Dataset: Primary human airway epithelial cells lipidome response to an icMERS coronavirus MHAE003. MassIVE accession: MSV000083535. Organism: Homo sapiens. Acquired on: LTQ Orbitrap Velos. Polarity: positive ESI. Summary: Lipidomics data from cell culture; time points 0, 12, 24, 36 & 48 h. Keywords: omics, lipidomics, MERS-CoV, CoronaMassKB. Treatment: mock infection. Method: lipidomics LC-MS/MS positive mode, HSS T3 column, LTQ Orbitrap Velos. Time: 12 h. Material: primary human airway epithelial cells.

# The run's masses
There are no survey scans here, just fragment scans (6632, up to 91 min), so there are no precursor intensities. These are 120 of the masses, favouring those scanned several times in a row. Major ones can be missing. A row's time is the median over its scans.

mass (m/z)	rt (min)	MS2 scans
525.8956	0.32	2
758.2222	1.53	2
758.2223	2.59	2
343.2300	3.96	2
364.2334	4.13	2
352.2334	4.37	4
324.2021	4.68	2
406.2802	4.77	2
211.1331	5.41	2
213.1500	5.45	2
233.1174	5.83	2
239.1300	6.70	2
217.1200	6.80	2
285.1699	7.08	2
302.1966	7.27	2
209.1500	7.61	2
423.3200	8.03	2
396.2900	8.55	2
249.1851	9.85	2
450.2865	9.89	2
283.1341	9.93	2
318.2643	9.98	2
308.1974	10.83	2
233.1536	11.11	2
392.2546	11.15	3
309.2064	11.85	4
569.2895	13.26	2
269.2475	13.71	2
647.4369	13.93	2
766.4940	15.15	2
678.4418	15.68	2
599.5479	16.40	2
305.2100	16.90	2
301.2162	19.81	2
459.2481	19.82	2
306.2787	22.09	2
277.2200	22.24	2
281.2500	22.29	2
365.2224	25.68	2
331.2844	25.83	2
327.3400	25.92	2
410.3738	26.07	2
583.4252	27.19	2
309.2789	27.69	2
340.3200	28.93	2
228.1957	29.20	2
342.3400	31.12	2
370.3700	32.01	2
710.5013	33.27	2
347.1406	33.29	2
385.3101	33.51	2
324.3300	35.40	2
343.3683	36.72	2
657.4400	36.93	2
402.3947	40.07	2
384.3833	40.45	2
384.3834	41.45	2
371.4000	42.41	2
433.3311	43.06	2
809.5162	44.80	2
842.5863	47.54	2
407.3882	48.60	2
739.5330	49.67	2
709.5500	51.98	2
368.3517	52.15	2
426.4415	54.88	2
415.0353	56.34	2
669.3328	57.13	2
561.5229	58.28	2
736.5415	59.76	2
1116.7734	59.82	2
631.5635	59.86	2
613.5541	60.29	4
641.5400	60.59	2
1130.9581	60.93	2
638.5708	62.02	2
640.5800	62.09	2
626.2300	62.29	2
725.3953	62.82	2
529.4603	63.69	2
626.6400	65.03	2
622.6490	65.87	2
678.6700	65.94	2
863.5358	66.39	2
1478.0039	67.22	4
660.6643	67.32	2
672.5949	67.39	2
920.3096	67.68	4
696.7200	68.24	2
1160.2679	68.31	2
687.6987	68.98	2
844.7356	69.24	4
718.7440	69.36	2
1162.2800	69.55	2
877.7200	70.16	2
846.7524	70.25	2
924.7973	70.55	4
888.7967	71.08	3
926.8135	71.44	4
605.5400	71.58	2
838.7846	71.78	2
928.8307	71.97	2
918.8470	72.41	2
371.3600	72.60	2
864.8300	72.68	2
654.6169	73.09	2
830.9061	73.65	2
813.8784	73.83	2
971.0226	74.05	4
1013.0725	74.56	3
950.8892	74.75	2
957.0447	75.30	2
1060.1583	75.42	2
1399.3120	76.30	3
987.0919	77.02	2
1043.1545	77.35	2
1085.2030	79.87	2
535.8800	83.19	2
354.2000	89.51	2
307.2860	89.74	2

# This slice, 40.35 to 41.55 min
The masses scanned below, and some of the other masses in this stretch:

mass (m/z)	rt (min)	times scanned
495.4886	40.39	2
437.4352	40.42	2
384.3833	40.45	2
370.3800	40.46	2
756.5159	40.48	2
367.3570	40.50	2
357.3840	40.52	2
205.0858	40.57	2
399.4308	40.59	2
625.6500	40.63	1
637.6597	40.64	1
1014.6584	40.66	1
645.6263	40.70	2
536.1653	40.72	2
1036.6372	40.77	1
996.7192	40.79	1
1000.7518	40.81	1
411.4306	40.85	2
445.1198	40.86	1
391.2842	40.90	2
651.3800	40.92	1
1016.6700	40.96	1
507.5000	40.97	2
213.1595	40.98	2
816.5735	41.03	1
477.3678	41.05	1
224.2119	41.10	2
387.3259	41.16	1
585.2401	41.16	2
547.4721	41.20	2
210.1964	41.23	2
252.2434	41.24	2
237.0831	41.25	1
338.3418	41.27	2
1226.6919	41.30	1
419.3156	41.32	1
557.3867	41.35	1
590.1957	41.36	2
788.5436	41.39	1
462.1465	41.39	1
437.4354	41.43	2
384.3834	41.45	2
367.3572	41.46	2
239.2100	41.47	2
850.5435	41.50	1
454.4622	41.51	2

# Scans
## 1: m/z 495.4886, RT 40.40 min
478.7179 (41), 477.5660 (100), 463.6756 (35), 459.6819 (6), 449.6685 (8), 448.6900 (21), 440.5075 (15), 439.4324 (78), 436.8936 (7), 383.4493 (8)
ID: Ion formula probably C31H63N2O2+. A better scan would help confirm this. Some main peaks are unassigned, so the spectrum may be mixed.

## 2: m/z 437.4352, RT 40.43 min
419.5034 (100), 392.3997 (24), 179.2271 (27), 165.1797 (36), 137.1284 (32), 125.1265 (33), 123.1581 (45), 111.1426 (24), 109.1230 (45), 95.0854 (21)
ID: Composition C29H57O2+; not identified further. A better scan would help confirm this. Some main peaks are unassigned, so the spectrum may be mixed.

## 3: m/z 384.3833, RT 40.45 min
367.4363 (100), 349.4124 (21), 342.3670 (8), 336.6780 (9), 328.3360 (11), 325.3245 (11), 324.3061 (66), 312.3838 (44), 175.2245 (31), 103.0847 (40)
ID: Ion formula probably C24H50NO2+. Some main peaks are unassigned, so the spectrum may be mixed.

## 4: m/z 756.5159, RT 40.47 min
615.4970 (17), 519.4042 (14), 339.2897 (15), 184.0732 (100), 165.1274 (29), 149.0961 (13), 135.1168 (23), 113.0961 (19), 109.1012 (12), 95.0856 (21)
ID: Composition C41H75NO9P+; not identified further. Confidence 0.93. Likely class: Glycerophospholipids.
Fragment ions:
95.0856 C7H11+
109.1012 C8H13+
113.0961 C7H13O+
135.1168 C10H15+
149.0961 C10H13O+
165.1274 C11H17O+
184.0732 C5H15NO4P+
339.2897 C21H39O3+
519.4042 C32H55O5+
615.4970 C39H67O5+ (C2H8NO4P lost)

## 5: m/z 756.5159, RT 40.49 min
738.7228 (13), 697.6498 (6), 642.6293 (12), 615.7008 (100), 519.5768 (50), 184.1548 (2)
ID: Composition C41H75NO9P+; not identified further. A better scan would help confirm this. Some main peaks are unassigned, so the spectrum may be mixed.

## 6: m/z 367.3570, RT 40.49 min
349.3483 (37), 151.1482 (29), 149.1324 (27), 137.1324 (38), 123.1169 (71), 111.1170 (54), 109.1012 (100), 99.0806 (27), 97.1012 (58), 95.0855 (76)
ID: Ion C24H47O2+, likely [M+H]+ of C24H46O2; structure open. Confidence 0.91.
Fragment ions:
95.0855 C7H11+
97.1012 C7H13+
99.0806 C6H11O+
109.1012 C8H13+
111.1170 C8H15+
123.1169 C9H15+
137.1324 C10H17+
149.1324 C11H17+
151.1482 C11H19+
349.3483 C24H45O+ (H2O lost)

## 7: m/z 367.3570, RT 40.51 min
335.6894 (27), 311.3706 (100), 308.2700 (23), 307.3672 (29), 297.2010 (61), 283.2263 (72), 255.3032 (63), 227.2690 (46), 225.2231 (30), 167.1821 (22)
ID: Composition C24H47O2+; not identified further. Some main peaks are unassigned, so the spectrum may be mixed.

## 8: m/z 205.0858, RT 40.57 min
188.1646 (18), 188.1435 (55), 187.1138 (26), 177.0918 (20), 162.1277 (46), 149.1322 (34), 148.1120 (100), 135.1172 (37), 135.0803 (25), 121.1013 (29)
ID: Ion formula probably C12H13O3+. This spectrum alone may not be enough to confirm it.

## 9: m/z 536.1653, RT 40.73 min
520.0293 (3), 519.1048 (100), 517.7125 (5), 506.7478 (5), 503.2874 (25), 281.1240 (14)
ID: Reads as siloxane background ion. A better scan would help confirm this. Confidence 0.93.

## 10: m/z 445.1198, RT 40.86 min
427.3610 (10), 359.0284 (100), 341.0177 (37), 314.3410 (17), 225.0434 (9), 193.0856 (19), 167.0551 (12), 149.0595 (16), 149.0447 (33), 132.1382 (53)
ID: Reads as siloxane background ion. Confidence 0.95.

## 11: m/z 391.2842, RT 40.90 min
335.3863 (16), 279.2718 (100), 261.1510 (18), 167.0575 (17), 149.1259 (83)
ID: Ion formula probably C24H39O4+. Some main peaks are unassigned, so the spectrum may be mixed.

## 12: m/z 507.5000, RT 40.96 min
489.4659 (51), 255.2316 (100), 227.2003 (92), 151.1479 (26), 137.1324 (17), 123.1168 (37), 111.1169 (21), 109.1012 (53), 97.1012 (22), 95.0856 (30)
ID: Ranked ion formulas (unconfirmed): C31H63N4O+ 0.08. By mass alone: 151.1479 C11H19+, 137.1324 C10H17+, 123.1168 C9H15+, 111.1169 C8H15+, 109.1012 C8H13+, 97.1012 C7H13+, 95.0856 C7H11+.

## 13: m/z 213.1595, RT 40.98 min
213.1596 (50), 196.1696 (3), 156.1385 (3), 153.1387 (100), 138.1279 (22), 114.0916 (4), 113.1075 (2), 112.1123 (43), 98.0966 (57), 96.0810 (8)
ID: Ion C11H21N2O2+, likely [M+H]+ of C11H20N2O2; structure open. Confidence 0.90.
Fragment ions:
96.0810 C6H10N+ (C5H11NO2 lost)
98.0966 C6H12N+ (C5H9NO2 lost)
112.1123 C7H14N+ (C4H7NO2 lost)
138.1279 C9H16N+ (C2H5NO2 lost)
153.1387 C9H17N2+ (C2H4O2 lost)
213.1596 precursor

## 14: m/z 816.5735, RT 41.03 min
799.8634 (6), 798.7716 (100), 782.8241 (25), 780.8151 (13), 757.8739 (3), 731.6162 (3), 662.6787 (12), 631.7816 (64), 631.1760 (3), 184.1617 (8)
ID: Ion formula probably C44H83NO10P+. A better scan would help confirm this. Some main peaks are unassigned, so the spectrum may be mixed.

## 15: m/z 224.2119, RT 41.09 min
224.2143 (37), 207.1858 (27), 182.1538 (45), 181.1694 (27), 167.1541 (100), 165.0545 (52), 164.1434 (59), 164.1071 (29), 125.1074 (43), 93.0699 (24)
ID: Ion formula probably C13H26N3+. This spectrum alone may not be enough to confirm it. Confidence 0.79.
Fragment ions:
93.0699 C7H9+ (C6H17N3 lost)
125.1074 C7H13N2+ (C6H13N lost)
164.1434 C11H18N+ (C2H8N2 lost)
167.1541 C10H19N2+ (C3H7N lost)
181.1694 C11H21N2+ (C2H5N lost)
207.1858 C13H23N2+ (NH3 lost)
224.2143 precursor

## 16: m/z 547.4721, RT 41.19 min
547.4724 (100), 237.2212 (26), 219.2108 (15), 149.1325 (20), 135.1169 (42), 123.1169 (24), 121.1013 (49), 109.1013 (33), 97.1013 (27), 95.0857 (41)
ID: Ion C35H63O4+, likely [M+H-H2O]+ of C35H64O5; structure open. Confidence 0.92. Likely class: Glycerolipids.
Fragment ions:
95.0857 C7H11+
97.1013 C7H13+
109.1013 C8H13+
121.1013 C9H13+
123.1169 C9H15+
135.1169 C10H15+
149.1325 C11H17+
219.2108 C16H27+
237.2212 C16H29O+
547.4724 precursor

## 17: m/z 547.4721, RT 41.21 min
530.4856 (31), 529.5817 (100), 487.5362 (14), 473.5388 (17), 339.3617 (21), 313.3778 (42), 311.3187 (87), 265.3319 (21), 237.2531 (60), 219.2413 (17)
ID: Composition C35H63O4+; not identified further. A better scan would help confirm this. Some main peaks are unassigned, so the spectrum may be mixed.

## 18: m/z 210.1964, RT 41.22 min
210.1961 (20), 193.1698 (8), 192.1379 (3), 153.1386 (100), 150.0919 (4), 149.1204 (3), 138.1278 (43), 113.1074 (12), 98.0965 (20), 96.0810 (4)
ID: Ion C12H24N3+, likely [M+H]+ of C12H23N3; structure open. Confidence 0.85.
Fragment ions:
96.0810 C6H10N+ (C6H14N2 lost)
98.0965 C6H12N+ (C6H12N2 lost)
113.1074 C6H13N2+ (C6H11N lost)
138.1278 C9H16N+ (C3H8N2 lost)
153.1386 C9H17N2+ (C3H7N lost)
193.1698 C12H21N2+ (NH3 lost)
210.1961 precursor

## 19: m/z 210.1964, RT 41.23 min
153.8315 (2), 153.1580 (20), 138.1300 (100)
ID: Composition C12H24N3+; not identified further. A better scan would help confirm this. Some main peaks are unassigned, so the spectrum may be mixed.

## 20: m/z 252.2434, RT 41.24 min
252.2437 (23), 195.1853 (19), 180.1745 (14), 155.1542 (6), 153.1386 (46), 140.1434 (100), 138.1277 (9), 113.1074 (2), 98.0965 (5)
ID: Ion C15H30N3+, likely [M+H]+ of C15H29N3; structure open. Confidence 0.98.
Fragment ions:
98.0965 C6H12N+ (C9H18N2 lost)
138.1277 C9H16N+ (C6H14N2 lost)
140.1434 C9H18N+ (C6H12N2 lost)
153.1386 C9H17N2+ (C6H13N lost)
155.1542 C9H19N2+ (C6H11N lost)
180.1745 C12H22N+ (C3H8N2 lost)
195.1853 C12H23N2+ (C3H7N lost)
252.2437 precursor

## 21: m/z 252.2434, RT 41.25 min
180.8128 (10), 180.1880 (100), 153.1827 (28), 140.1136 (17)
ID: Ion C15H30N3+, likely [M+H]+ of C15H29N3; structure open. A better scan would help confirm this. Confidence 0.91.

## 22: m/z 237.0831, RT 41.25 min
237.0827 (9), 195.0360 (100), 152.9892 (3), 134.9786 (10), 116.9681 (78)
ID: Reads as inorganic or metal-containing ion. Confidence 0.93.

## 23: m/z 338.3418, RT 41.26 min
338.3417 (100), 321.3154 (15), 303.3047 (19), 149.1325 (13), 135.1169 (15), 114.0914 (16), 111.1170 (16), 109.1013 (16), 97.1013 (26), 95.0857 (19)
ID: C22H43NO, seen as [M+H]+: FA 22:1 amide. Class: fatty acid amide.
Fragment ions:
95.0857 C7H11+
97.1013 C7H13+
109.1013 C8H13+
111.1170 C8H15+
114.0914 C6H12NO+
135.1169 C10H15+
149.1325 C11H17+
303.3047 C22H39+ (H2O + NH3 lost)
321.3154 C22H41O+ (NH3 lost)
338.3417 precursor

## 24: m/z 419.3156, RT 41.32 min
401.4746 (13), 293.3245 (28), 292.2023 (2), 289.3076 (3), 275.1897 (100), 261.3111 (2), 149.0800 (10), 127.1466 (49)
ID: Ion formula probably C26H43O4+. A better scan would help confirm this. Some main peaks are unassigned, so the spectrum may be mixed.

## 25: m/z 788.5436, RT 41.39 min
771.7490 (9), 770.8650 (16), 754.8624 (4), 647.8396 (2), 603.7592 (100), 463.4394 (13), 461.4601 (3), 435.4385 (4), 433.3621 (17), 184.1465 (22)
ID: Ion formula probably C42H79NO10P+. Some main peaks are unassigned, so the spectrum may be mixed.

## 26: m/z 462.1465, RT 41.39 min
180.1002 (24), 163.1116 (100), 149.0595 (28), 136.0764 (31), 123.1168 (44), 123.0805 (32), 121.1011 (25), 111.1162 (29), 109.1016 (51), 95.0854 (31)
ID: By mass alone: 136.0764 C8H10NO+, 123.1168 C9H15+, 121.1011 C9H13+, 111.1162 C8H15+, 109.1016 C8H13+, 95.0854 C7H11+.

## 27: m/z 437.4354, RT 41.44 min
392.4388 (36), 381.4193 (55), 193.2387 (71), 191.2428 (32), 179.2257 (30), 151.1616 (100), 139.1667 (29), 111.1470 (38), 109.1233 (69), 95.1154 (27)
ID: Composition C29H57O2+; not identified further. A better scan would help confirm this. Some main peaks are unassigned, so the spectrum may be mixed.

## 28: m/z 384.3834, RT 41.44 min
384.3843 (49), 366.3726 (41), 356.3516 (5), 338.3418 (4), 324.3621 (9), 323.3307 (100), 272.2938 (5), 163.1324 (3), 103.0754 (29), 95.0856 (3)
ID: Ion C24H50NO2+, likely [M+H]+ of C24H49NO2; structure open. Confidence 0.86.
Fragment ions:
103.0754 C5H11O2+
272.2938 C17H38NO+ (C7H12O lost)
323.3307 C22H43O+ (C2H7NO lost)
324.3621 C22H46N+ (C2H4O2 lost)
356.3516 C22H46NO2+ (C2H4 lost)
366.3726 C24H48NO+ (H2O lost)
384.3843 precursor

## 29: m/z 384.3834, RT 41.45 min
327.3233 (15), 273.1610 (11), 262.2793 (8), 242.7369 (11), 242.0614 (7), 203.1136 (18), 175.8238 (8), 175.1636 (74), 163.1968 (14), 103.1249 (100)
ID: Composition C24H50NO2+; not identified further. Some main peaks are unassigned, so the spectrum may be mixed.

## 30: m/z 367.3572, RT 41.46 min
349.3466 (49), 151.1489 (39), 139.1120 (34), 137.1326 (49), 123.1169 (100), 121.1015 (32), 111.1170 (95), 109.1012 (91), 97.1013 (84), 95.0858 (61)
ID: Ion C24H47O2+, likely [M+H]+ of C24H46O2; structure open. Confidence 0.85.
Fragment ions:
95.0858 C7H11+
97.1013 C7H13+
109.1012 C8H13+
111.1170 C8H15+
121.1015 C9H13+
123.1169 C9H15+
137.1326 C10H17+
139.1120 C9H15O+
151.1489 C11H19+
349.3466 C24H45O+ (H2O lost)

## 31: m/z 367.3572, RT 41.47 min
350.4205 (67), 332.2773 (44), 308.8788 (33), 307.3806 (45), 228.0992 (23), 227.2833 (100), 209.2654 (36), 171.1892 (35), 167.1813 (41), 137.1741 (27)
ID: Ion formula probably C24H47O2+. Some main peaks are unassigned, so the spectrum may be mixed.

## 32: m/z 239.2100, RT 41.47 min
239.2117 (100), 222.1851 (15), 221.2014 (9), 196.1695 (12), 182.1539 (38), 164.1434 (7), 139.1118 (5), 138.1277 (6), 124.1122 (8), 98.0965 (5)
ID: Composition C14H27N2O+; not identified further. Confidence 0.95.
Fragment ions:
98.0965 C6H12N+ (C8H15NO lost)
124.1122 C8H14N+ (C6H13NO lost)
138.1277 C9H16N+ (C5H11NO lost)
139.1118 C9H15O+ (C5H12N2 lost)
164.1434 C11H18N+ (C3H9NO lost)
182.1539 C11H20NO+ (C3H7N lost)
196.1695 C12H22NO+ (C2H5N lost)
221.2014 C14H25N2+ (H2O lost)
222.1851 C14H24NO+ (NH3 lost)
239.2117 precursor

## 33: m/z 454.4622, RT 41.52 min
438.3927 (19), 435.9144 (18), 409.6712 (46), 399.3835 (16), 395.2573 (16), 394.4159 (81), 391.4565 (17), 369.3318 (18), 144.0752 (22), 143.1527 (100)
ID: Ion formula probably C29H60NO2+. This ion alone may not settle the call. Some main peaks are unassigned, so the spectrum may be mixed.

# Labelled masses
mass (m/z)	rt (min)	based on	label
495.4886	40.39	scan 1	tentatively C31H63N2O2+ (the spectrum may be mixed)
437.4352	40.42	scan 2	probably C29H57O2+ (the spectrum may be mixed)
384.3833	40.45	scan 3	tentatively C24H50NO2+ (the spectrum may be mixed)
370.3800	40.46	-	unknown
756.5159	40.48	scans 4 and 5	C41H75NO9P+
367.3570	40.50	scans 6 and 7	probably C24H46O2 [M+H]+
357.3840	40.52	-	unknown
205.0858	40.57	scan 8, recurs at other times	tentatively C12H13O3+ (perhaps background, or a peak's tail)
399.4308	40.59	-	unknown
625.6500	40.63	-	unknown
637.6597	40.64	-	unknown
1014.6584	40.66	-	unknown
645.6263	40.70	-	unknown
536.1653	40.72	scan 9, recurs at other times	probably a siloxane background ion (perhaps background, or a peak's tail)
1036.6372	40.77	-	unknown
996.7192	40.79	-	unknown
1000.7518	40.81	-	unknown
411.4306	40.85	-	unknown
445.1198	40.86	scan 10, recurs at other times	probably a siloxane background ion (perhaps background, or a peak's tail)
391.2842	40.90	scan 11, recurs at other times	tentatively C24H39O4+ (the spectrum may be mixed) (perhaps background, or a peak's tail)
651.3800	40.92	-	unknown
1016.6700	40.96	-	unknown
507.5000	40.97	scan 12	unknown
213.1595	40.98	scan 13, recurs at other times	probably C11H20N2O2 [M+H]+ (perhaps background, or a peak's tail)
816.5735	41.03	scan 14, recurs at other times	tentatively C44H83NO10P+ (the spectrum may be mixed) (perhaps background, or a peak's tail)
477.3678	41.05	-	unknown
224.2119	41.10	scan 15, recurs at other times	tentatively C13H26N3+ (perhaps background, or a peak's tail)
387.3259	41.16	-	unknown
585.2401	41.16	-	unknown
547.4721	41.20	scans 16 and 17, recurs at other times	probably C35H64O5 [M+H-H2O]+ (perhaps background, or a peak's tail)
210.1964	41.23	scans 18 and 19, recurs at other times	probably C12H23N3 [M+H]+ (perhaps background, or a peak's tail)
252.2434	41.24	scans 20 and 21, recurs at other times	probably C15H29N3 [M+H]+ (perhaps background, or a peak's tail)
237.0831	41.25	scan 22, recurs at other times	probably an inorganic or metal-containing ion (perhaps background, or a peak's tail)
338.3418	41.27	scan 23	putatively FA 22:1 amide, C22H43NO [M+H]+, usually a lab contaminant
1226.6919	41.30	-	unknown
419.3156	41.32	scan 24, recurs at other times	tentatively C26H43O4+ (the spectrum may be mixed) (perhaps background, or a peak's tail)
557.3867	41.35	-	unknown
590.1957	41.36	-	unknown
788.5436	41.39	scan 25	tentatively C42H79NO10P+ (the spectrum may be mixed)
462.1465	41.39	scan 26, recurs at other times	unknown (perhaps background, or a peak's tail)
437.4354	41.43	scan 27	probably C29H57O2+ (the spectrum may be mixed)
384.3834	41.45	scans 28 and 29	probably C24H49NO2 [M+H]+
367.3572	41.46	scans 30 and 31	probably C24H46O2 [M+H]+
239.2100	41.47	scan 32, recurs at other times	C14H27N2O+ (perhaps background, or a peak's tail)
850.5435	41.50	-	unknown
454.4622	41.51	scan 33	tentatively C29H60NO2+ (the spectrum may be mixed)